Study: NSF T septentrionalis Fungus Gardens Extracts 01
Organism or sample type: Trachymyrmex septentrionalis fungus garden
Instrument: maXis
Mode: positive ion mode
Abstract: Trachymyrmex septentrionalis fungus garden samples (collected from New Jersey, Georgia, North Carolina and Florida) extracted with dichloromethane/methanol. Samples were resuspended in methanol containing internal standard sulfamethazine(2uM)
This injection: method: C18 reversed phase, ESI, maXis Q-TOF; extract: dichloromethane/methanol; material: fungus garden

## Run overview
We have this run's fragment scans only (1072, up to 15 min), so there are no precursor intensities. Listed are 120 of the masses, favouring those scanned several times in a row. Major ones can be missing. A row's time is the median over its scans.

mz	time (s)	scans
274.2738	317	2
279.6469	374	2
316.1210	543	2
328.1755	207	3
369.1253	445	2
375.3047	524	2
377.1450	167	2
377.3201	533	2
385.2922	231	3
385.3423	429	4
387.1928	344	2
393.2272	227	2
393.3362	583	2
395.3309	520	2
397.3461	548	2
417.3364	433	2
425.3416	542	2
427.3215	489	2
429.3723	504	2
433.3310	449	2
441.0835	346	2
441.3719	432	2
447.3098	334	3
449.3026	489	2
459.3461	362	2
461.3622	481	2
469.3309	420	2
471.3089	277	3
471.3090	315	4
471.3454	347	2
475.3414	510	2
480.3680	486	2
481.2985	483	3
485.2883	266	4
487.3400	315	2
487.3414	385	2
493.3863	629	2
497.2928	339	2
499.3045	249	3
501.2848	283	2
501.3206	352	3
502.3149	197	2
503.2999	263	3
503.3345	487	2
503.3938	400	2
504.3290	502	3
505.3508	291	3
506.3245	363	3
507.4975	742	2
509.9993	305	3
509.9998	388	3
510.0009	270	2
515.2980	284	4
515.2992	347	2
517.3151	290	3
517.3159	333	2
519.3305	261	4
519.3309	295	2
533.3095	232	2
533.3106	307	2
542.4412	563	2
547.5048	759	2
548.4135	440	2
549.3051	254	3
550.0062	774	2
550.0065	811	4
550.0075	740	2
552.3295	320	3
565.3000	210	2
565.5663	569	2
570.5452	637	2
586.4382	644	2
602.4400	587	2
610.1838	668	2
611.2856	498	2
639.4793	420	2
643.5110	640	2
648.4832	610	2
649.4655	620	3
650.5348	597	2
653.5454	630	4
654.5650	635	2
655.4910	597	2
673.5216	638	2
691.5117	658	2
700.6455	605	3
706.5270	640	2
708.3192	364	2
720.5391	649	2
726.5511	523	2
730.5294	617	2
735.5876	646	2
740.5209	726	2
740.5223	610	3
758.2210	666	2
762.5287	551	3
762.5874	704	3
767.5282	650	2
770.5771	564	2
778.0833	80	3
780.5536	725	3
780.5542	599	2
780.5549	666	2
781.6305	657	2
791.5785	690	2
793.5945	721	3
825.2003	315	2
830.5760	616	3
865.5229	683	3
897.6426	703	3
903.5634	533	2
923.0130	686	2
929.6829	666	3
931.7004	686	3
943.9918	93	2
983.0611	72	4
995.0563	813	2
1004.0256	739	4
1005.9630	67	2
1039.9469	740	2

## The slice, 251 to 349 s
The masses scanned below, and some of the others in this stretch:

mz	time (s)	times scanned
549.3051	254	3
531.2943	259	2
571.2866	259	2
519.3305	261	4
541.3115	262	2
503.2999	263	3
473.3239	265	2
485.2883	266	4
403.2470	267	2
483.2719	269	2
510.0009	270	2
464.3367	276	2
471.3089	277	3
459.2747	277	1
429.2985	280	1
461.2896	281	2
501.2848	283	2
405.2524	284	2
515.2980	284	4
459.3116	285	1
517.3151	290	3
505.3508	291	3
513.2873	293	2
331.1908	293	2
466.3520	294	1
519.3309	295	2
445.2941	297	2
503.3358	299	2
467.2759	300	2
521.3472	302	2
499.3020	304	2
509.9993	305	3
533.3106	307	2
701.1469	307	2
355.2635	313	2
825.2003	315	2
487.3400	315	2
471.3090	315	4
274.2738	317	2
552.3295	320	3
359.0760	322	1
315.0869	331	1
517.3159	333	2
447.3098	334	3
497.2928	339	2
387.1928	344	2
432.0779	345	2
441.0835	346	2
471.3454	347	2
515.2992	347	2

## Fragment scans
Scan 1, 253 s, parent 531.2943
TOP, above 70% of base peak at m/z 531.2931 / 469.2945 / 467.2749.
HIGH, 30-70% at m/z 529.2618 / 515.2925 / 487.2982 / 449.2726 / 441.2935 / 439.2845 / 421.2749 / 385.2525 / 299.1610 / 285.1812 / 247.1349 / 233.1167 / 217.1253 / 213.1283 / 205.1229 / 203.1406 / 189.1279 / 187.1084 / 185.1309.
Composition C30H43O8+; not identified further. This scan alone may not settle the call.

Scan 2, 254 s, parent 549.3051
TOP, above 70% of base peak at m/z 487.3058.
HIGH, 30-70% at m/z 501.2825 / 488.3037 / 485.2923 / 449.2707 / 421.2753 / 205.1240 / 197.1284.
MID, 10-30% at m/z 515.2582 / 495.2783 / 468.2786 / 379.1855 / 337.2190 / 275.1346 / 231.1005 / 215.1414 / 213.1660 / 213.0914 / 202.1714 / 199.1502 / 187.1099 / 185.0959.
Composition C30H45O9+; not identified further. This scan alone may not settle the call.

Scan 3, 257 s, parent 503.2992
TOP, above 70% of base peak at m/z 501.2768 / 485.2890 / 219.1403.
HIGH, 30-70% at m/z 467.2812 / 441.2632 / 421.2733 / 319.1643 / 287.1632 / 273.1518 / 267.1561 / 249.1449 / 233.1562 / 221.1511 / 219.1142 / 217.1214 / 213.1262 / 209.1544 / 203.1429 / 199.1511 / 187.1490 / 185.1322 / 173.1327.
Ion formula probably C29H43O7+. Much of the strong signal is not assigned to this ion.

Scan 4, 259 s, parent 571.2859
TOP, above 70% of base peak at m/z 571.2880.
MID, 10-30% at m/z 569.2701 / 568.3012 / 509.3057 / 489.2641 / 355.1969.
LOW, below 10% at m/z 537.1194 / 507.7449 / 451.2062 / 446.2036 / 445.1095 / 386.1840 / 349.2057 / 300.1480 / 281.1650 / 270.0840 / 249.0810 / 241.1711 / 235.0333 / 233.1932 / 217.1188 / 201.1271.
Composition C30H44NaO9+; not identified further. This ion alone may not settle the call.

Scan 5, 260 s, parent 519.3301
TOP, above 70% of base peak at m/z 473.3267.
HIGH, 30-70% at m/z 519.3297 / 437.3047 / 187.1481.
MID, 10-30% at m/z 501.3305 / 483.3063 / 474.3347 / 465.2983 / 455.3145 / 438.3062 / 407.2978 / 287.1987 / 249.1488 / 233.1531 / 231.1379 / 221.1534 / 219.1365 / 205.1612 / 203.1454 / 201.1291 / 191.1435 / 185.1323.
Ion C30H47O7+, likely [M+H]+ of C30H46O7; structure open. (p = 0.96).
Assigned peaks: 519.3297: precursor; 474.3347: C29H46O5+•; 473.3267: C29H45O5+ (CH2O2 lost); 465.2983: C30H41O4+ (3 H2O lost); 455.3145: C29H43O4+ (CH2O2 + H2O lost); 437.3047: C29H41O3+; 249.1488: C15H21O3+; 233.1531: C15H21O2+; 231.1379: C15H19O2+; 221.1534: C14H21O2+; 191.1435: C13H19O+; 187.1481: C14H19+; 185.1323: C14H17+

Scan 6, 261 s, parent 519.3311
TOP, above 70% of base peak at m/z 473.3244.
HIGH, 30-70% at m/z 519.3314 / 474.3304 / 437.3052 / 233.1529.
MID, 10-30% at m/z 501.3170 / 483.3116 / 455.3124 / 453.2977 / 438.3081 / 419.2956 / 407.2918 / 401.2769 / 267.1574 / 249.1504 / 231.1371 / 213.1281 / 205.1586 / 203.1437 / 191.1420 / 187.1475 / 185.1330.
Ion C30H47O7+, likely [M+H]+ of C30H46O7; structure open. (p = 0.98).
Assigned peaks: 519.3314: precursor; 483.3116: C30H43O5+ (2 H2O lost); 473.3244: C29H45O5+ (CH2O2 lost); 453.2977: C29H41O4+; 437.3052: C29H41O3+; 419.2956: C29H39O2+; 233.1529: C15H21O2+; 231.1371: C15H19O2+; 213.1281: C15H17O+; 205.1586: C14H21O+; 203.1437: C14H19O+; 191.1420: C13H19O+; 187.1475: C14H19+; 185.1330: C14H17+

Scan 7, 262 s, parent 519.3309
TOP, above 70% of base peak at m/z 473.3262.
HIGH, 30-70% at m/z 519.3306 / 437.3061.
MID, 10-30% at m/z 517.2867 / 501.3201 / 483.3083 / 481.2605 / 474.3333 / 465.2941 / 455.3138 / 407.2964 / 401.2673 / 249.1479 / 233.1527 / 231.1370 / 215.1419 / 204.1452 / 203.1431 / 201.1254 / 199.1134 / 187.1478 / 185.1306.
Ion C30H47O7+, likely [M+H]+ of C30H46O7; structure open. (p = 0.94).
Assigned peaks: 519.3306: precursor; 501.3201: C30H45O6+ (H2O lost); 483.3083: C30H43O5+ (2 H2O lost); 474.3333: C29H46O5+•; 473.3262: C29H45O5+ (CH2O2 lost); 455.3138: C29H43O4+ (CH2O2 + H2O lost); 437.3061: C29H41O3+; 401.2673: C25H37O4+; 249.1479: C15H21O3+; 233.1527: C15H21O2+; 231.1370: C15H19O2+; 215.1419: C15H19O+; 203.1431: C14H19O+; 187.1478: C14H19+

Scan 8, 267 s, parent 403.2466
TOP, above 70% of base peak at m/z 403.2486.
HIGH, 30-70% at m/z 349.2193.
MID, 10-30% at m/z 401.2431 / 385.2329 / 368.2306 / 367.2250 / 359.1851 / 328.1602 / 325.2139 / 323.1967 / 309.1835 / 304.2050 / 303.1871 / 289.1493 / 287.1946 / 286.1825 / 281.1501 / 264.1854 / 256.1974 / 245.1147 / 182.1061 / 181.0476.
Ion formula probably C24H35O5+. Much of the strong signal is not assigned to this ion.

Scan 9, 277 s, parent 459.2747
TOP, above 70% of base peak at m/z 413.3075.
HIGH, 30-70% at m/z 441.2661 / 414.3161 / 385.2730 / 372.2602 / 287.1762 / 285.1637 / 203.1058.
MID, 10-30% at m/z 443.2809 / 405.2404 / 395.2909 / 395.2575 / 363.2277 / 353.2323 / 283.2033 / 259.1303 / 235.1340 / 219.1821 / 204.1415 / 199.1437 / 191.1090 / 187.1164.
Neutral losses: CH2O2 + H2O to 395.2575, C2H2O3 to 385.2730.

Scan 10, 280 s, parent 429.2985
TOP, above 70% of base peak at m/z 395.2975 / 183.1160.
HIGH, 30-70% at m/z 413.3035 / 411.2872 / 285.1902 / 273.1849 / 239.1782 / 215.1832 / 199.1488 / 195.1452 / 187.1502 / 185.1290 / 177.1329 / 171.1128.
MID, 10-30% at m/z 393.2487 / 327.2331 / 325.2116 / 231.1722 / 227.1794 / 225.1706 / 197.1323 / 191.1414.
Ion formula probably C27H41O4+. Much of the strong signal is not assigned to this ion.

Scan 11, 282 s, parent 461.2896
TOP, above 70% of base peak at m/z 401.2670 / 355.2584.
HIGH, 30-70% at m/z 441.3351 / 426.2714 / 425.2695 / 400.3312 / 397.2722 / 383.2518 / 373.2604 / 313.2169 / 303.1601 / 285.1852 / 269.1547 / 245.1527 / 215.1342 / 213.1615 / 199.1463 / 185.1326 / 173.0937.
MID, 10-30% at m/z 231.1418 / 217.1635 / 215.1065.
Composition C27H41O6+; not identified further.

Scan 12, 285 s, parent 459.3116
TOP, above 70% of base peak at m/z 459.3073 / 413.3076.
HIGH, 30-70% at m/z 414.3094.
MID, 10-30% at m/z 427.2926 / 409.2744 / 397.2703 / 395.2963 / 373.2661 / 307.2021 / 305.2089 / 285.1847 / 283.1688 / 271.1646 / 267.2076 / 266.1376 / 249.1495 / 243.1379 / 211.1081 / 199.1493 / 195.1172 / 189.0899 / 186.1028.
Ion formula probably C28H43O5+. This scan alone may not settle the call.

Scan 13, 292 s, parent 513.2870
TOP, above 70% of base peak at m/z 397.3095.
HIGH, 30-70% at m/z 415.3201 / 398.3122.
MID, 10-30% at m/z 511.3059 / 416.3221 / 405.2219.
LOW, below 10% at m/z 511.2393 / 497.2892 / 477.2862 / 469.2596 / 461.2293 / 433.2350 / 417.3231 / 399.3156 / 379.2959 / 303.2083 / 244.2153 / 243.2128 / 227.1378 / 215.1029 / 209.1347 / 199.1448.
Ion formula probably C27H45O7S+. This scan alone may not settle the call.

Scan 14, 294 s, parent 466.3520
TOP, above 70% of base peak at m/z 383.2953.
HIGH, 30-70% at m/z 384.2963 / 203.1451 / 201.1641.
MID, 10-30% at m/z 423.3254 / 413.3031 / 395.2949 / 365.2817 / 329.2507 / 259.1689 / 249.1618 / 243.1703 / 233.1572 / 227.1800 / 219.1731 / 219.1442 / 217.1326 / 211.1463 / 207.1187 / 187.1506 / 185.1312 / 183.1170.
Ion formula probably C27H48NO5+.

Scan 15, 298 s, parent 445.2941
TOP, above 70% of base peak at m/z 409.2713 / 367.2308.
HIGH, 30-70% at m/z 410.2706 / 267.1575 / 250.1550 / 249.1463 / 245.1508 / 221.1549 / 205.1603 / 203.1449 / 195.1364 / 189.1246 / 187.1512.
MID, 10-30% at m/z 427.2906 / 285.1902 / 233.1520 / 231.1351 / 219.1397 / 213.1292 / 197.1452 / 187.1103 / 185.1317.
Composition C27H41O5+; not identified further.

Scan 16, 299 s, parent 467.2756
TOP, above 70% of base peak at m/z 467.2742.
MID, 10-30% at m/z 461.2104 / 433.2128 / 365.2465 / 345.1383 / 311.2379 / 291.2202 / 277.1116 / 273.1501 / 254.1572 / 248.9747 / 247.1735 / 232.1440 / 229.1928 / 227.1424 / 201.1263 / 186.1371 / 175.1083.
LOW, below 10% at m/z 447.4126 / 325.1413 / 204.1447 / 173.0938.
Ion formula probably C27H40NaO5+. This ion alone may not settle the call.

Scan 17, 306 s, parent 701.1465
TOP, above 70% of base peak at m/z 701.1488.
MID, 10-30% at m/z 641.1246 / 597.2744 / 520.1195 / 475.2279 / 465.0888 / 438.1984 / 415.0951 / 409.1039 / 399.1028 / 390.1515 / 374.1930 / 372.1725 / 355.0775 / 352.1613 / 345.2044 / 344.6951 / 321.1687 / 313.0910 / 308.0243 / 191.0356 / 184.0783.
Ion formula probably C34H30NaO15+. This ion alone may not settle the call.

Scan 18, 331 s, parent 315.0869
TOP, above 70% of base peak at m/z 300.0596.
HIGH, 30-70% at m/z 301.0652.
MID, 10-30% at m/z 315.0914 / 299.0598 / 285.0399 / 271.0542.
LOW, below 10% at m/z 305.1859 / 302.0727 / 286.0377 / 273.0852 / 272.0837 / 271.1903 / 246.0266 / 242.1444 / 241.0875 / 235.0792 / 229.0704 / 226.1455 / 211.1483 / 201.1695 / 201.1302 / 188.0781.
Ion C17H15O6+, likely [M+H]+ of C17H14O6; structure open. Much of the strong signal is not assigned to this ion.

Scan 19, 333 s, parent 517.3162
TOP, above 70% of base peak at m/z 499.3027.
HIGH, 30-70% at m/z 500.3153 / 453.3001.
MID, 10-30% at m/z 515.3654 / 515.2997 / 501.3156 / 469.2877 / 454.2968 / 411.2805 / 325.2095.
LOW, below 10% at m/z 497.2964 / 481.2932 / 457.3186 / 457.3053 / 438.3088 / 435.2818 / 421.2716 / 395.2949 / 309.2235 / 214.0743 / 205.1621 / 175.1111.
Composition C30H45O7+; not identified further. (p = 0.95).
Assigned peaks: 499.3027: C30H43O6+ (H2O lost); 481.2932: C30H41O5+ (2 H2O lost); 453.3001: C29H41O4+ (CH2O2 + H2O lost); 421.2716: C28H37O3+; 395.2949: C27H39O2+; 175.1111: C12H15O+

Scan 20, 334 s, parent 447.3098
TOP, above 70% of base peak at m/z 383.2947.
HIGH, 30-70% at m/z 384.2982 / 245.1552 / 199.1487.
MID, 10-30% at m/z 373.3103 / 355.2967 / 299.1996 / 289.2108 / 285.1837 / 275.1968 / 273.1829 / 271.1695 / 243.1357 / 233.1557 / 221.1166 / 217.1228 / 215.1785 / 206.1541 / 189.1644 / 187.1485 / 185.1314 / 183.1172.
Composition C27H43O5+; not identified further. (p = 0.91).
Assigned peaks: 383.2947: C26H39O2+ (CH2O2 + H2O lost); 373.3103: C25H41O2+ (C2H2O3 lost); 299.1996: C20H27O2+; 285.1837: C19H25O2+; 271.1695: C18H23O2+; 221.1166: C13H17O3+; 217.1228: C14H17O2+; 215.1785: C16H23+; 199.1487: C15H19+; 189.1644: C14H21+; 187.1485: C14H19+; 185.1314: C14H17+; 183.1172: C14H15+

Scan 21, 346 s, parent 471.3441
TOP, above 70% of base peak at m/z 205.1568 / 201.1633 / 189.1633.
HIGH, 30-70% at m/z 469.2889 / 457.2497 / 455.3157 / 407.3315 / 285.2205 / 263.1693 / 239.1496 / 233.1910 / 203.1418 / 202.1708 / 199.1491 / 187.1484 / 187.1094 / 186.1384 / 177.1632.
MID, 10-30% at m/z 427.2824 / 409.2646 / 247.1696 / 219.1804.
Ion formula probably C30H47O4+. This scan alone may not settle the call.

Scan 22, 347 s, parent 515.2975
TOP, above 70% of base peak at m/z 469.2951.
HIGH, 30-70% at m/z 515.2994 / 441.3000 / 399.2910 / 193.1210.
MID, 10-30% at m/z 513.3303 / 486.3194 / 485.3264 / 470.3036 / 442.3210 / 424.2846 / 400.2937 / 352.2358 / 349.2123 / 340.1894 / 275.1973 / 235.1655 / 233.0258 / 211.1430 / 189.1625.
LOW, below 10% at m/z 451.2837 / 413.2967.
Ion formula probably C30H43O7+. This scan alone may not settle the call.

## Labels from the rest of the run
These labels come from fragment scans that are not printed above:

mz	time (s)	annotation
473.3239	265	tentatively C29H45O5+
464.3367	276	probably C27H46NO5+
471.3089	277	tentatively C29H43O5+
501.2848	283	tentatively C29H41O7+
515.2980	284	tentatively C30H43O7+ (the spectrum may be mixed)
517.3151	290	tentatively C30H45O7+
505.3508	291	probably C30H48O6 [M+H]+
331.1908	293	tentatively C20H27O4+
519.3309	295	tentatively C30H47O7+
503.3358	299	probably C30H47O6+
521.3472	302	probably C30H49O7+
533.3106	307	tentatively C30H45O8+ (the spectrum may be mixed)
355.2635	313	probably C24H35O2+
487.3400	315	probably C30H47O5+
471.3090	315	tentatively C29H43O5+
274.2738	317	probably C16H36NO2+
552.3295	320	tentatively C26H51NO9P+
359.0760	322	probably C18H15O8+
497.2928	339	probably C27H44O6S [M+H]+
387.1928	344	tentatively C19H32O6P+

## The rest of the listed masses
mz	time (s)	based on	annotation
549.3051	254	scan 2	probably C30H45O9+
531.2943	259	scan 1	probably C30H43O8+
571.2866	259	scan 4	probably C30H44NaO9+
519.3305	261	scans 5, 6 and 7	probably C30H46O7 [M+H]+
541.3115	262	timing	probably [M+Na]+ of the molecule that gives 519.3305 (C30H46O7)
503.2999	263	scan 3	tentatively C29H43O7+ (the spectrum may be mixed)
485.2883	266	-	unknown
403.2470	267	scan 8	tentatively C24H35O5+ (the spectrum may be mixed)
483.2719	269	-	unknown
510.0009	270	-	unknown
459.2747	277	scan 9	unknown
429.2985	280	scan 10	tentatively C27H41O4+ (the spectrum may be mixed)
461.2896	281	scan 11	probably C27H41O6+
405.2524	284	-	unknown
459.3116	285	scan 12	tentatively C28H43O5+
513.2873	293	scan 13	tentatively C27H45O7S+
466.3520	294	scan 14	tentatively C27H48NO5+
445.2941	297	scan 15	probably C27H41O5+
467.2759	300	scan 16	tentatively C27H40NaO5+
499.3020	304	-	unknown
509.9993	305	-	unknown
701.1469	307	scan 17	tentatively C34H30NaO15+
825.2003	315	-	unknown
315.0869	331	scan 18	probably C17H14O6 [M+H]+ (the spectrum may be mixed)
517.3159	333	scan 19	C30H45O7+
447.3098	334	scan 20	C27H43O5+
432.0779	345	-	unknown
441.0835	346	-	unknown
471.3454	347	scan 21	tentatively C30H47O4+
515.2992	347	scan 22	tentatively C30H43O7+

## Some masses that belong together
- At 261 s, 2 masses probably come from one molecule, C30H46O7: 519.3305 [M+H]+ and 541.3115 [M+Na]+.